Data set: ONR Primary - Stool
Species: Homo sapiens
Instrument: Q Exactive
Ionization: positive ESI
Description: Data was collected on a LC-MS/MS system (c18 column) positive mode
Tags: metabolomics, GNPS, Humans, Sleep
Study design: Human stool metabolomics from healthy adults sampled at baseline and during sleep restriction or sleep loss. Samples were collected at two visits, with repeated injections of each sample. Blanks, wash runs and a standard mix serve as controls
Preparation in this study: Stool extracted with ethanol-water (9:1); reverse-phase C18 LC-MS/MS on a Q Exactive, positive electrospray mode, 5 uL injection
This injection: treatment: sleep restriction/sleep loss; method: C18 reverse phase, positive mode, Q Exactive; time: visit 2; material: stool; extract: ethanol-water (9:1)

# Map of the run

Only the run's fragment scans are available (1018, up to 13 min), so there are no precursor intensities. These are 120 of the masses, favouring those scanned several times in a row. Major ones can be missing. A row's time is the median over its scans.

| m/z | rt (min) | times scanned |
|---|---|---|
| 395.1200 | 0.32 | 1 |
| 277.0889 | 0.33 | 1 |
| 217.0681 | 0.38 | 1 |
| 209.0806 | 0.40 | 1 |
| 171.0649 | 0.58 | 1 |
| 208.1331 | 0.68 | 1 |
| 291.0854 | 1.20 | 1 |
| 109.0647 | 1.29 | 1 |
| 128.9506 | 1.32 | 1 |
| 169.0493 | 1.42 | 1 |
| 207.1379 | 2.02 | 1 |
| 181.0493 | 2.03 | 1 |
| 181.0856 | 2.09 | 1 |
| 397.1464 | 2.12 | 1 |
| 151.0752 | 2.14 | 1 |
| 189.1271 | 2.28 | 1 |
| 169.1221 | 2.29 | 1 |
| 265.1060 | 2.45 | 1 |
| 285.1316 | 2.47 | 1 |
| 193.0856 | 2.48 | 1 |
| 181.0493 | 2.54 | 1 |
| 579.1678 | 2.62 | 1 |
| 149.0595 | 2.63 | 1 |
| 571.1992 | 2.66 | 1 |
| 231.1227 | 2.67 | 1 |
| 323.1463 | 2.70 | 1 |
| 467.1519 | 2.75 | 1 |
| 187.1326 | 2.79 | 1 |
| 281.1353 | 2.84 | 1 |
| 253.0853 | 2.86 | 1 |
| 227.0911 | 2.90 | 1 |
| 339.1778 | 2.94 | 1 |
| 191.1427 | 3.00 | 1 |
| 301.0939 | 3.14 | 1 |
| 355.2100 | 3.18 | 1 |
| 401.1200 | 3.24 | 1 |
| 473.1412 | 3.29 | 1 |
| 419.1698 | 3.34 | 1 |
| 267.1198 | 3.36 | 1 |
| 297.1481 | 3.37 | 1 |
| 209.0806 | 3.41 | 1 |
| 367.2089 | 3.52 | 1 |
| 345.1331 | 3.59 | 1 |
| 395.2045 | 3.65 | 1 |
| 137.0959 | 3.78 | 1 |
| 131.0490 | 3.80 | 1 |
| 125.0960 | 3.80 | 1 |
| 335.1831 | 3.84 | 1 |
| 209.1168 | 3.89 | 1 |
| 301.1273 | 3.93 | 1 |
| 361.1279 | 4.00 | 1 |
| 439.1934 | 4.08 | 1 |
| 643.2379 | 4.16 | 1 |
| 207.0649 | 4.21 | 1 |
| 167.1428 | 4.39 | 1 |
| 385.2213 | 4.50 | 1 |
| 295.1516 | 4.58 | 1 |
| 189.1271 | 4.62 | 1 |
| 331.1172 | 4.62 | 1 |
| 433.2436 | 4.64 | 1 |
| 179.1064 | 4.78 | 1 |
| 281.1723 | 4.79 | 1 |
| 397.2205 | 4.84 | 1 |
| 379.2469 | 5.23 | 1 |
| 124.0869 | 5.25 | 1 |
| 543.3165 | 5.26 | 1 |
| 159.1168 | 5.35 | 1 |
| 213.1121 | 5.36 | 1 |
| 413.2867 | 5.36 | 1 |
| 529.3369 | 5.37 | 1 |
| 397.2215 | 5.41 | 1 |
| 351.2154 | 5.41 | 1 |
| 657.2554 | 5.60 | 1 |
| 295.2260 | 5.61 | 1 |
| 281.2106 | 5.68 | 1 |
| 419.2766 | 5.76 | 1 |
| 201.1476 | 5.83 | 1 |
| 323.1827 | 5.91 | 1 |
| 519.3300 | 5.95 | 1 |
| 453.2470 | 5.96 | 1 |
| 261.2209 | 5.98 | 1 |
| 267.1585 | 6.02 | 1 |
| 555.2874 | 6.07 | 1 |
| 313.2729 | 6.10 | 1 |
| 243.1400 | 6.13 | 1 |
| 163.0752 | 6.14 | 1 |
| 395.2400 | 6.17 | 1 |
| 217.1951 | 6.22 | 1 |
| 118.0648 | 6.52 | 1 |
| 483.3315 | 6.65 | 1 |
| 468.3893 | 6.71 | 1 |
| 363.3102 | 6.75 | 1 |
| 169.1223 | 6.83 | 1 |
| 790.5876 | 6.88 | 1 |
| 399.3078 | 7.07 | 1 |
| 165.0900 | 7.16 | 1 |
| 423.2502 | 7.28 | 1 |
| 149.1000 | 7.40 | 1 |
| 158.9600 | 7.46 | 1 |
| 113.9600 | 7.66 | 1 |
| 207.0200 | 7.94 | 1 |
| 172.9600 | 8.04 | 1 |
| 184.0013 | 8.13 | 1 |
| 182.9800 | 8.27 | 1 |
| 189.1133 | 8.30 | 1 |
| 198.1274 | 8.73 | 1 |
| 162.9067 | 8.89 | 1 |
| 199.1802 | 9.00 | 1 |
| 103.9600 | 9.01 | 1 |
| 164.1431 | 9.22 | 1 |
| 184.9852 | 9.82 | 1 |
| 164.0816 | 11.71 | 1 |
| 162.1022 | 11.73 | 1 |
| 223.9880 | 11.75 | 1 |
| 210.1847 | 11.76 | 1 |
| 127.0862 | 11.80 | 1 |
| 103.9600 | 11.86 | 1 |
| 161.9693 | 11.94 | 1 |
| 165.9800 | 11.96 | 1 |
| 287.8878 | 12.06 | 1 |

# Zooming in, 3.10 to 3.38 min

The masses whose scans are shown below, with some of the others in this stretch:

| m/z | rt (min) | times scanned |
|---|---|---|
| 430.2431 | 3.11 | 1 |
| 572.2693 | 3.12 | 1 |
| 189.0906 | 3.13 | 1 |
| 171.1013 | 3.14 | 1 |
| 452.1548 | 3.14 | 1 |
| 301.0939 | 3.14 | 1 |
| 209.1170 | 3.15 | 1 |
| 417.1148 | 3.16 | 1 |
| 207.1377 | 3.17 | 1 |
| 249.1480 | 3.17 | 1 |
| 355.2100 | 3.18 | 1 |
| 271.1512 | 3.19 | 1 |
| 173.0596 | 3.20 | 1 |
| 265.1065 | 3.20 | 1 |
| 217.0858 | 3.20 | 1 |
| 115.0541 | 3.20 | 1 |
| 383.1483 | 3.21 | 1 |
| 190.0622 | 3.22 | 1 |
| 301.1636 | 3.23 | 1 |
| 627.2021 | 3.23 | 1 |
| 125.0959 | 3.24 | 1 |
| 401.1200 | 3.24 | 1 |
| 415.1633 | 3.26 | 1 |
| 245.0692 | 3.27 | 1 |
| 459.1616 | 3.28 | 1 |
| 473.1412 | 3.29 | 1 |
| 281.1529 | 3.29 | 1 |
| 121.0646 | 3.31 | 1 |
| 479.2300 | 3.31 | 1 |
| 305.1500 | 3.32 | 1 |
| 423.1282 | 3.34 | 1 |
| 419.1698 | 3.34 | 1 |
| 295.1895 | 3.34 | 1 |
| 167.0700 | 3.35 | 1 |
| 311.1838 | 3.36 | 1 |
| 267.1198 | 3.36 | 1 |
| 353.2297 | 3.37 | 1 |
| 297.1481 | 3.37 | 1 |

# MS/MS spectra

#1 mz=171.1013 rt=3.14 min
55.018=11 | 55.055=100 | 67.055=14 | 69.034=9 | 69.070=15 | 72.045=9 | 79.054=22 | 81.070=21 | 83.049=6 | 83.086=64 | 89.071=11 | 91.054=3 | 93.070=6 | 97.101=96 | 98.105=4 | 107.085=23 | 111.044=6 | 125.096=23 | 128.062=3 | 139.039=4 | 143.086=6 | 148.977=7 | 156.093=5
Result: The ion is C9H15O3+. Estimated probability 1.00. Likely class: Lactones.
Peak assignments: m/z 125.096 C8H13O+ (loss of CH2O2); m/z 111.044 C6H7O2+ (loss of C3H8O); m/z 107.085 C8H11+ (loss of CH2O2 + H2O); m/z 97.101 C7H13+ (loss of C2H2O3); m/z 93.070 C7H9+ (loss of C2H6O3); m/z 83.086 C6H11+ (loss of C3H4O3); m/z 83.049 C5H7O+ (loss of C4H8O2); m/z 81.070 C6H9+ (loss of C3H6O3); m/z 79.054 C6H7+ (loss of C3H8O3); m/z 69.070 C5H9+ (loss of C4H6O3); m/z 69.034 C4H5O+ (loss of C5H10O2); m/z 67.055 C5H7+ (loss of C4H8O3); m/z 55.055 C4H7+ (loss of C5H8O3); m/z 55.018 C3H3O+ (loss of C6H12O2)

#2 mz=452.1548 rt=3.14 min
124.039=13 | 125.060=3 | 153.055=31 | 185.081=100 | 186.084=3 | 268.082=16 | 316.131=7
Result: Ion C21H26NO10+, likely [M+H]+ of C21H25NO10; structure open. Estimated probability 0.90.
Peak assignments: m/z 268.082 C12H14NO6+ (loss of C9H12O4); m/z 185.081 C9H13O4+; m/z 153.055 C8H9O3+; m/z 124.039 C6H6NO2+
Structure candidates for C21H25NO10 [M+H]+, most likely first: COc1cc(OC2OC(COC(=O)c3cccnc3)C(O)C(O)C2O)cc(OC)c1OC (in silico) 0.22; none of these 0.78

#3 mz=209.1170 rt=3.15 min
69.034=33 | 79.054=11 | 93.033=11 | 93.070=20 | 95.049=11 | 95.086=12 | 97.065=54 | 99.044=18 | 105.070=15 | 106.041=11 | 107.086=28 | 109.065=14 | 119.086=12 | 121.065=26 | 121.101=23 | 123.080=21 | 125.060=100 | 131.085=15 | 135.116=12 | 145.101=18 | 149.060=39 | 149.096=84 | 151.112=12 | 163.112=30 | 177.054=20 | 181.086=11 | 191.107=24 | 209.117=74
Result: The ion is C12H17O3+. Estimated probability 1.00.
Peak assignments: m/z 209.117 C12H17O3+ (precursor); m/z 191.107 C12H15O2+ (loss of H2O); m/z 181.086 C10H13O3+ (loss of C2H4); m/z 163.112 C11H15O+ (loss of CH2O2); m/z 151.112 C10H15O+ (loss of C2H2O2); m/z 149.096 C10H13O+ (loss of C2H4O2); m/z 149.060 C9H9O2+ (loss of C3H8O); m/z 145.101 C11H13+ (loss of CH2O2 + H2O); m/z 135.116 C10H15+ (loss of C2H2O3); m/z 131.085 C10H11+ (loss of C2H6O3); m/z 125.060 C7H9O2+ (loss of C5H8O); m/z 123.080 C8H11O+ (loss of C4H6O2); m/z 121.101 C9H13+ (loss of C3H4O3); m/z 121.065 C8H9O+ (loss of C4H8O2); m/z 119.086 C9H11+ (loss of C3H6O3); m/z 109.065 C7H9O+ (loss of C5H8O2); m/z 107.086 C8H11+ (loss of C4H6O3); m/z 106.041 C7H6O+•; m/z 105.070 C8H9+ (loss of C4H8O3); m/z 99.044 C5H7O2+ (loss of C7H10O); m/z 97.065 C6H9O+ (loss of C6H8O2); m/z 95.086 C7H11+ (loss of C5H6O3); m/z 95.049 C6H7O+ (loss of C6H10O2); m/z 93.070 C7H9+ (loss of C5H8O3); m/z 93.033 C6H5O+ (loss of C6H12O2); m/z 79.054 C6H7+ (loss of C6H10O3); m/z 69.034 C4H5O+ (loss of C8H12O2)

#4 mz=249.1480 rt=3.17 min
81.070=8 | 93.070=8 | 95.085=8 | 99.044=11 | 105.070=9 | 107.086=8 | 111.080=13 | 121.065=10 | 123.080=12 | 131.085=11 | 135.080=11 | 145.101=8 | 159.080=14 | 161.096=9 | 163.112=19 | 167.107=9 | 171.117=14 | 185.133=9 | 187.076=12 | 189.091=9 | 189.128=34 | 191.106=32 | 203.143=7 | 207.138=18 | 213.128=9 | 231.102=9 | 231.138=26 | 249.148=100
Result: The ion is C15H21O3+. Estimated probability 1.00.
Peak assignments: m/z 249.148 C15H21O3+ (precursor); m/z 231.138 C15H19O2+ (loss of H2O); m/z 213.128 C15H17O+ (loss of 2 H2O); m/z 207.138 C13H19O2+ (loss of C2H2O); m/z 203.143 C14H19O+ (loss of CH2O2); m/z 191.106 C12H15O2+ (loss of C3H6O); m/z 189.128 C13H17O+ (loss of C2H4O2); m/z 189.091 C12H13O2+ (loss of C3H8O); m/z 187.076 C12H11O2+; m/z 185.133 C14H17+ (loss of CH2O2 + H2O); m/z 171.117 C13H15+ (loss of C2H6O3); m/z 167.107 C10H15O2+ (loss of C5H6O); m/z 163.112 C11H15O+ (loss of C4H6O2); m/z 161.096 C11H13O+ (loss of C4H8O2); m/z 159.080 C11H11O+ (loss of C4H10O2); m/z 145.101 C11H13+ (loss of C4H8O3); m/z 135.080 C9H11O+ (loss of C6H10O2); m/z 131.085 C10H11+ (loss of C5H10O3); m/z 123.080 C8H11O+ (loss of C7H10O2); m/z 121.065 C8H9O+ (loss of C7H12O2); m/z 111.080 C7H11O+ (loss of C8H10O2); m/z 107.086 C8H11+ (loss of C7H10O3); m/z 105.070 C8H9+ (loss of C7H12O3); m/z 99.044 C5H7O2+ (loss of C10H14O); m/z 95.085 C7H11+ (loss of C8H10O3); m/z 93.070 C7H9+ (loss of C8H12O3); m/z 81.070 C6H9+ (loss of C9H12O3)

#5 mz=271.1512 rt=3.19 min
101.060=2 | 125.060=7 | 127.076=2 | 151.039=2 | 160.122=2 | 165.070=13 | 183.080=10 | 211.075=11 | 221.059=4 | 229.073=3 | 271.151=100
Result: Ion formula probably C12H24NaO5+. Another ion of the same compound would help confirm this.

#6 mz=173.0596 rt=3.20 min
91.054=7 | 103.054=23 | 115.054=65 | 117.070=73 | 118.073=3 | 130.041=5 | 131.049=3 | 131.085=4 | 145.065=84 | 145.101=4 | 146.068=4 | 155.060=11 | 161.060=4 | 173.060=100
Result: The ion is C11H9O2+. Estimated probability 1.00.
Peak assignments: m/z 173.060 C11H9O2+ (precursor); m/z 145.065 C10H9O+ (loss of CO); m/z 117.070 C9H9+ (loss of C2O2); m/z 115.054 C9H7+ (loss of C2H2O2); m/z 103.054 C8H7+ (loss of C3H2O2); m/z 91.054 C7H7+ (loss of C4H2O2)

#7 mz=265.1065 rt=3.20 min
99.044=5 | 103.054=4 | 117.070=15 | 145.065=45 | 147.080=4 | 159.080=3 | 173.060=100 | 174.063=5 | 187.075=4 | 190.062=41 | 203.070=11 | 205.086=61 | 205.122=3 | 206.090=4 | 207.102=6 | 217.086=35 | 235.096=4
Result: The ion is C14H17O5+. Estimated probability 1.00.
Peak assignments: m/z 217.086 C13H13O3+ (loss of CH4O2); m/z 207.102 C12H15O3+ (loss of C2H2O2); m/z 205.086 C12H13O3+ (loss of C2H4O2); m/z 203.070 C12H11O3+ (loss of C2H6O2); m/z 190.062 C11H10O3+•; m/z 173.060 C11H9O2+ (loss of C3H8O3); m/z 145.065 C10H9O+ (loss of C4H8O4); m/z 117.070 C9H9+ (loss of C5H8O5); m/z 99.044 C5H7O2+ (loss of C9H10O3)

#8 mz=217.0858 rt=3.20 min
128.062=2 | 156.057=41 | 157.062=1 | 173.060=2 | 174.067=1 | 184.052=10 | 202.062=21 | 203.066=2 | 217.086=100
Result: The ion is C13H13O3+. Estimated probability 1.00.
Peak assignments: m/z 217.086 C13H13O3+ (precursor); m/z 202.062 C12H10O3+•; m/z 184.052 C12H8O2+•; m/z 173.060 C11H9O2+ (loss of C2H4O); m/z 156.057 C11H8O+•

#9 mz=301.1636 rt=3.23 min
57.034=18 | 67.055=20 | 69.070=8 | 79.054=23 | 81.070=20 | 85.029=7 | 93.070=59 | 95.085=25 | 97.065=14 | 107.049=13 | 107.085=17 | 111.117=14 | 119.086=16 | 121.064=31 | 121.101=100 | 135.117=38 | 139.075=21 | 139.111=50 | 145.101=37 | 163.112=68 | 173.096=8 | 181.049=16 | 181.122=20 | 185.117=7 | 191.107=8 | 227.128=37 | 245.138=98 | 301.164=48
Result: The ion is C15H25O6+. Estimated probability 0.99.
Peak assignments: m/z 301.164 C15H25O6+ (precursor); m/z 245.138 C12H21O5+ (loss of C3H4O); m/z 227.128 C12H19O4+ (loss of C3H6O2); m/z 191.107 C12H15O2+; m/z 185.117 C10H17O3+ (loss of C5H8O3); m/z 181.122 C11H17O2+ (loss of C4H8O4); m/z 173.096 C12H13O+; m/z 163.112 C11H15O+ (loss of C4H10O5); m/z 145.101 C11H13+; m/z 139.111 C9H15O+ (loss of C6H10O5); m/z 139.075 C8H11O2+ (loss of C7H14O4); m/z 135.117 C10H15+ (loss of C5H10O6); m/z 121.101 C9H13+ (loss of C6H12O6); m/z 121.064 C8H9O+ (loss of C7H16O5); m/z 119.086 C9H11+ (loss of C6H14O6); m/z 111.117 C8H15+ (loss of C7H10O6); m/z 107.085 C8H11+ (loss of C7H14O6); m/z 107.049 C7H7O+ (loss of C8H18O5); m/z 97.065 C6H9O+; m/z 95.085 C7H11+; m/z 93.070 C7H9+; m/z 85.029 C4H5O2+; m/z 81.070 C6H9+; m/z 79.054 C6H7+; m/z 69.070 C5H9+; m/z 67.055 C5H7+; m/z 57.034 C3H5O+

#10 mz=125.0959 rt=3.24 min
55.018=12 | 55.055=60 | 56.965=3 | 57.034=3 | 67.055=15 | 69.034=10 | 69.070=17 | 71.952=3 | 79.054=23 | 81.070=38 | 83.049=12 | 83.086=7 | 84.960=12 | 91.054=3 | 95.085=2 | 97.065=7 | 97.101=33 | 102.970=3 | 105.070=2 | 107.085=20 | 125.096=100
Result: The ion is C8H13O+. Estimated probability 1.00.
Peak assignments: m/z 125.096 C8H13O+ (precursor); m/z 107.085 C8H11+ (loss of H2O); m/z 97.101 C7H13+ (loss of CO); m/z 97.065 C6H9O+ (loss of C2H4); m/z 91.054 C7H7+; m/z 83.086 C6H11+ (loss of C2H2O); m/z 83.049 C5H7O+ (loss of C3H6); m/z 81.070 C6H9+ (loss of C2H4O); m/z 79.054 C6H7+ (loss of C2H6O); m/z 69.070 C5H9+ (loss of C3H4O); m/z 69.034 C4H5O+ (loss of C4H8); m/z 67.055 C5H7+ (loss of C3H6O); m/z 57.034 C3H5O+ (loss of C5H8); m/z 55.055 C4H7+ (loss of C4H6O); m/z 55.018 C3H3O+ (loss of C5H10)

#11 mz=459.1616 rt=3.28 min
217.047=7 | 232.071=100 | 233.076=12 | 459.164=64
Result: Ion C22H28NaO9+, likely [M+Na]+ of C22H28O9; structure open. Estimated probability 0.97.
Peak assignments: m/z 459.164 C22H28NaO9+ (precursor); m/z 232.071 C11H13NaO4+•; m/z 217.047 C10H10NaO4+
Structure candidates for C22H28O9 [M+Na]+, most likely first: COc1cc(C(O)C(CO)Oc2c(OC)cc(C=CCO)cc2OC)cc(OC)c1O 0.49; none of these 0.51

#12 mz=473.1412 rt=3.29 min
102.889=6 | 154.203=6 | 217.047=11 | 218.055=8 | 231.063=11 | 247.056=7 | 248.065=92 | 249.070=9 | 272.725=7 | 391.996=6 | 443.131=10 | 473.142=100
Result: The ion is C22H26NaO10+. Estimated probability 0.99. Likely class: Organooxygen compounds.
Peak assignments: m/z 473.142 C22H26NaO10+ (precursor); m/z 443.131 C21H24NaO9+ (loss of CH2O); m/z 248.065 C11H13NaO5+•; m/z 231.063 C11H12NaO4+; m/z 217.047 C10H10NaO4+

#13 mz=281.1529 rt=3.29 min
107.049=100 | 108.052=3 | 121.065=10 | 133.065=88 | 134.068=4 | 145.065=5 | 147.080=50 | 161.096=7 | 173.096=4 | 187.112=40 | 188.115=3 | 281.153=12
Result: The ion is C19H21O2+. Estimated probability 0.98.
Peak assignments: m/z 281.153 C19H21O2+ (precursor); m/z 187.112 C13H15O+ (loss of C6H6O); m/z 173.096 C12H13O+ (loss of C7H8O); m/z 161.096 C11H13O+ (loss of C8H8O); m/z 147.080 C10H11O+ (loss of C9H10O); m/z 145.065 C10H9O+ (loss of C9H12O); m/z 133.065 C9H9O+ (loss of C10H12O); m/z 121.065 C8H9O+ (loss of C11H12O); m/z 107.049 C7H7O+ (loss of C12H14O)

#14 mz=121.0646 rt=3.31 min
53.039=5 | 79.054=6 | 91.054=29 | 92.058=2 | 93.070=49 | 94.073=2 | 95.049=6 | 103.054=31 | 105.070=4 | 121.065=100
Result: The ion is C8H9O+. Estimated probability 1.00. Likely class: Benzene and substituted derivatives.
Peak assignments: m/z 121.065 C8H9O+ (precursor); m/z 103.054 C8H7+ (loss of H2O); m/z 95.049 C6H7O+ (loss of C2H2); m/z 93.070 C7H9+ (loss of CO); m/z 91.054 C7H7+ (loss of CH2O); m/z 79.054 C6H7+ (loss of C2H2O); m/z 53.039 C4H5+ (loss of C4H4O)

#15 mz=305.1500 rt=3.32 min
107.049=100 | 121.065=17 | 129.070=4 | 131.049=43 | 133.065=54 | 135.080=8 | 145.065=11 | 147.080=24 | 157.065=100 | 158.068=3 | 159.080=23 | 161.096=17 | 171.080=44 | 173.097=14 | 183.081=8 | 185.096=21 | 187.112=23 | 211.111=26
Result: Ion C16H21N2O4+, likely [M+H]+ of C16H20N2O4; structure open. A better scan would help confirm this. Estimated probability 0.78.
Peak assignments: m/z 211.111 C15H15O+ (loss of CH6N2O3); m/z 187.112 C13H15O+ (loss of C3H6N2O3); m/z 185.096 C13H13O+ (loss of C3H8N2O3); m/z 183.081 C13H11O+ (loss of C3H10N2O3); m/z 173.097 C12H13O+ (loss of C4H8N2O3); m/z 171.080 C12H11O+ (loss of C4H10N2O3); m/z 161.096 C11H13O+ (loss of C5H8N2O3); m/z 159.080 C11H11O+ (loss of C5H10N2O3); m/z 157.065 C11H9O+ (loss of C5H12N2O3); m/z 147.080 C10H11O+ (loss of C6H10N2O3); m/z 145.065 C10H9O+ (loss of C6H12N2O3); m/z 135.080 C9H11O+ (loss of C7H10N2O3); m/z 133.065 C9H9O+ (loss of C7H12N2O3); m/z 131.049 C9H7O+ (loss of C7H14N2O3); m/z 129.070 C10H9+ (loss of C6H12N2O4); m/z 121.065 C8H9O+ (loss of C8H12N2O3); m/z 107.049 C7H7O+ (loss of C9H14N2O3)

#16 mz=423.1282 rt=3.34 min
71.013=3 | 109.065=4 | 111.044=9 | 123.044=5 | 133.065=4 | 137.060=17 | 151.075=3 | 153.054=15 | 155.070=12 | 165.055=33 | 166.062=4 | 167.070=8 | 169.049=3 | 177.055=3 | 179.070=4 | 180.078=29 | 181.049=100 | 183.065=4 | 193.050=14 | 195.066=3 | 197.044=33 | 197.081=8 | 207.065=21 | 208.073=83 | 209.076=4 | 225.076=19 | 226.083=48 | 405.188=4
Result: Ion C20H23O10+, likely [M+H]+ of C20H22O10; structure open. Estimated probability 0.98.
Peak assignments: m/z 226.083 C11H14O5+•; m/z 225.076 C11H13O5+ (loss of C9H10O5); m/z 208.073 C11H12O4+•; m/z 207.065 C11H11O4+; m/z 197.081 C10H13O4+; m/z 197.044 C9H9O5+; m/z 193.050 C10H9O4+; m/z 183.065 C9H11O4+; m/z 181.049 C9H9O4+; m/z 180.078 C10H12O3+•; m/z 167.070 C9H11O3+; m/z 165.055 C9H9O3+; m/z 155.070 C8H11O3+; m/z 153.054 C8H9O3+; m/z 137.060 C8H9O2+; m/z 133.065 C9H9O+; m/z 123.044 C7H7O2+; m/z 111.044 C6H7O2+
Structure candidates for C20H22O10 [M+H]+, most likely first: COc1cc(C(=O)C(CO)Oc2c(OC)cc(C(=O)O)cc2OC)cc(OC)c1O 0.47; none of these 0.53

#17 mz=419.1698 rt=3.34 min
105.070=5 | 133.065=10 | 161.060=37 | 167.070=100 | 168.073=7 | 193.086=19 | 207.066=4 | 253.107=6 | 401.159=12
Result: Ion C22H27O8+, likely [M+H]+ of C22H26O8; structure open. Estimated probability 0.96. Likely class: Furanoid lignans.
Peak assignments: m/z 401.159 C22H25O7+ (loss of H2O); m/z 253.107 C13H17O5+ (loss of C9H10O3); m/z 193.086 C11H13O3+; m/z 167.070 C9H11O3+; m/z 161.060 C10H9O2+; m/z 133.065 C9H9O+; m/z 105.070 C8H9+
Structure candidates for C22H26O8 [M+H]+, most likely first: 3,4-bis[(4-hydroxy-3,5-dimethoxyphenyl)methyl]oxolan-2-one, COc1cc(CC2COC(=O)C2Cc2cc(OC)c(O)c(OC)c2)cc(OC)c1O (in silico) 0.11; none of these 0.89

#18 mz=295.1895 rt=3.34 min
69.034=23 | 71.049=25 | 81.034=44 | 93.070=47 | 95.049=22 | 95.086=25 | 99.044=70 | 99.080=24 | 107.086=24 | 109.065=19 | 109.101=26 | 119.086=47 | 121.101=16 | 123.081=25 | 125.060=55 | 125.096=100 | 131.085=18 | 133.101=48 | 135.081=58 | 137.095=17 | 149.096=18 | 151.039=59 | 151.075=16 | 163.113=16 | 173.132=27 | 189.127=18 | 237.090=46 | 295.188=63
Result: Ion C17H27O4+, likely [M+H]+ of C17H26O4; structure open. Estimated probability 0.90.
Peak assignments: m/z 295.188 C17H27O4+ (precursor); m/z 189.127 C13H17O+ (loss of C4H10O3); m/z 173.132 C13H17+ (loss of C4H10O4); m/z 163.113 C11H15O+ (loss of C6H12O3); m/z 151.075 C9H11O2+ (loss of C8H16O2); m/z 151.039 C8H7O3+ (loss of C9H20O); m/z 149.096 C10H13O+ (loss of C7H14O3); m/z 137.095 C9H13O+ (loss of C8H14O3); m/z 135.081 C9H11O+ (loss of C8H16O3); m/z 133.101 C10H13+ (loss of C7H14O4); m/z 131.085 C10H11+ (loss of C7H16O4); m/z 125.096 C8H13O+ (loss of C9H14O3); m/z 125.060 C7H9O2+ (loss of C10H18O2); m/z 123.081 C8H11O+ (loss of C9H16O3); m/z 121.101 C9H13+ (loss of C8H14O4); m/z 119.086 C9H11+ (loss of C8H16O4); m/z 109.101 C8H13+ (loss of C9H14O4); m/z 109.065 C7H9O+ (loss of C10H18O3); m/z 107.086 C8H11+ (loss of C9H16O4); m/z 99.080 C6H11O+ (loss of C11H16O3); m/z 99.044 C5H7O2+ (loss of C12H20O2); m/z 95.086 C7H11+; m/z 95.049 C6H7O+; m/z 93.070 C7H9+; m/z 81.034 C5H5O+; m/z 71.049 C4H7O+; m/z 69.034 C4H5O+

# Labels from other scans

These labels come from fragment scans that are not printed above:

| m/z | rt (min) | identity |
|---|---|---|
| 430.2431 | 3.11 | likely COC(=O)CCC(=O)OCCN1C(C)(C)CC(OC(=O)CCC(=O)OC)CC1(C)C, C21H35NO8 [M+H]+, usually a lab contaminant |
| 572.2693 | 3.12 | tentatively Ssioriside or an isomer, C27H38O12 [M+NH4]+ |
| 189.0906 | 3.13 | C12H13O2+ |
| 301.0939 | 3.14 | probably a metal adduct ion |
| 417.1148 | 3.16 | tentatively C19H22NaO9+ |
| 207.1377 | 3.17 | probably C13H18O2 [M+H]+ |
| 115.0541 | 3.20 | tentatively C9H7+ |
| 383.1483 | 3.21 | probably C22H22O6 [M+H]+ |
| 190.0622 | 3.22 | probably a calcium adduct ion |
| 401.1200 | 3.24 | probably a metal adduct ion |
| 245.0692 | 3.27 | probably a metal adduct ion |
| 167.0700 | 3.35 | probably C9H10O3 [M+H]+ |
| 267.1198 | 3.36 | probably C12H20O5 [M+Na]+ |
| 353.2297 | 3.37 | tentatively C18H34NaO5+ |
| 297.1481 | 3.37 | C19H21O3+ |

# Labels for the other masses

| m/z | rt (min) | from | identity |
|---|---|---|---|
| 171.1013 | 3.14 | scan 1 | C9H15O3+ |
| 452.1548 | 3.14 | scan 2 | probably C21H25NO10 [M+H]+ |
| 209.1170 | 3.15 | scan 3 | C12H17O3+ |
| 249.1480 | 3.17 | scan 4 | C15H21O3+ |
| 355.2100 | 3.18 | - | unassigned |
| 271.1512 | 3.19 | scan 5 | tentatively C12H24NaO5+ |
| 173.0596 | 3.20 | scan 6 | C11H9O2+ |
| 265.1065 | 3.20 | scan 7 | C14H17O5+ |
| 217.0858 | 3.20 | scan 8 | C13H13O3+ |
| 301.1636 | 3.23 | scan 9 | C15H25O6+ |
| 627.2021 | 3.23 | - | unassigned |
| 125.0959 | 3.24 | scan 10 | C8H13O+ |
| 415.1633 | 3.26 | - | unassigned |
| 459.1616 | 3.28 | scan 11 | probably C22H28O9 [M+Na]+ |
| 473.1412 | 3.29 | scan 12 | C22H26NaO10+ |
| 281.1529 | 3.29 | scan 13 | C19H21O2+ |
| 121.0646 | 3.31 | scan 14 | C8H9O+ |
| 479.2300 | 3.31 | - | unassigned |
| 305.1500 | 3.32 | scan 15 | probably C16H20N2O4 [M+H]+ |
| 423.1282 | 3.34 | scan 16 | probably C20H22O10 [M+H]+ |
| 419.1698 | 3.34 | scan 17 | probably C22H26O8 [M+H]+ |
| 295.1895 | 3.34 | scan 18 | probably C17H26O4 [M+H]+ |
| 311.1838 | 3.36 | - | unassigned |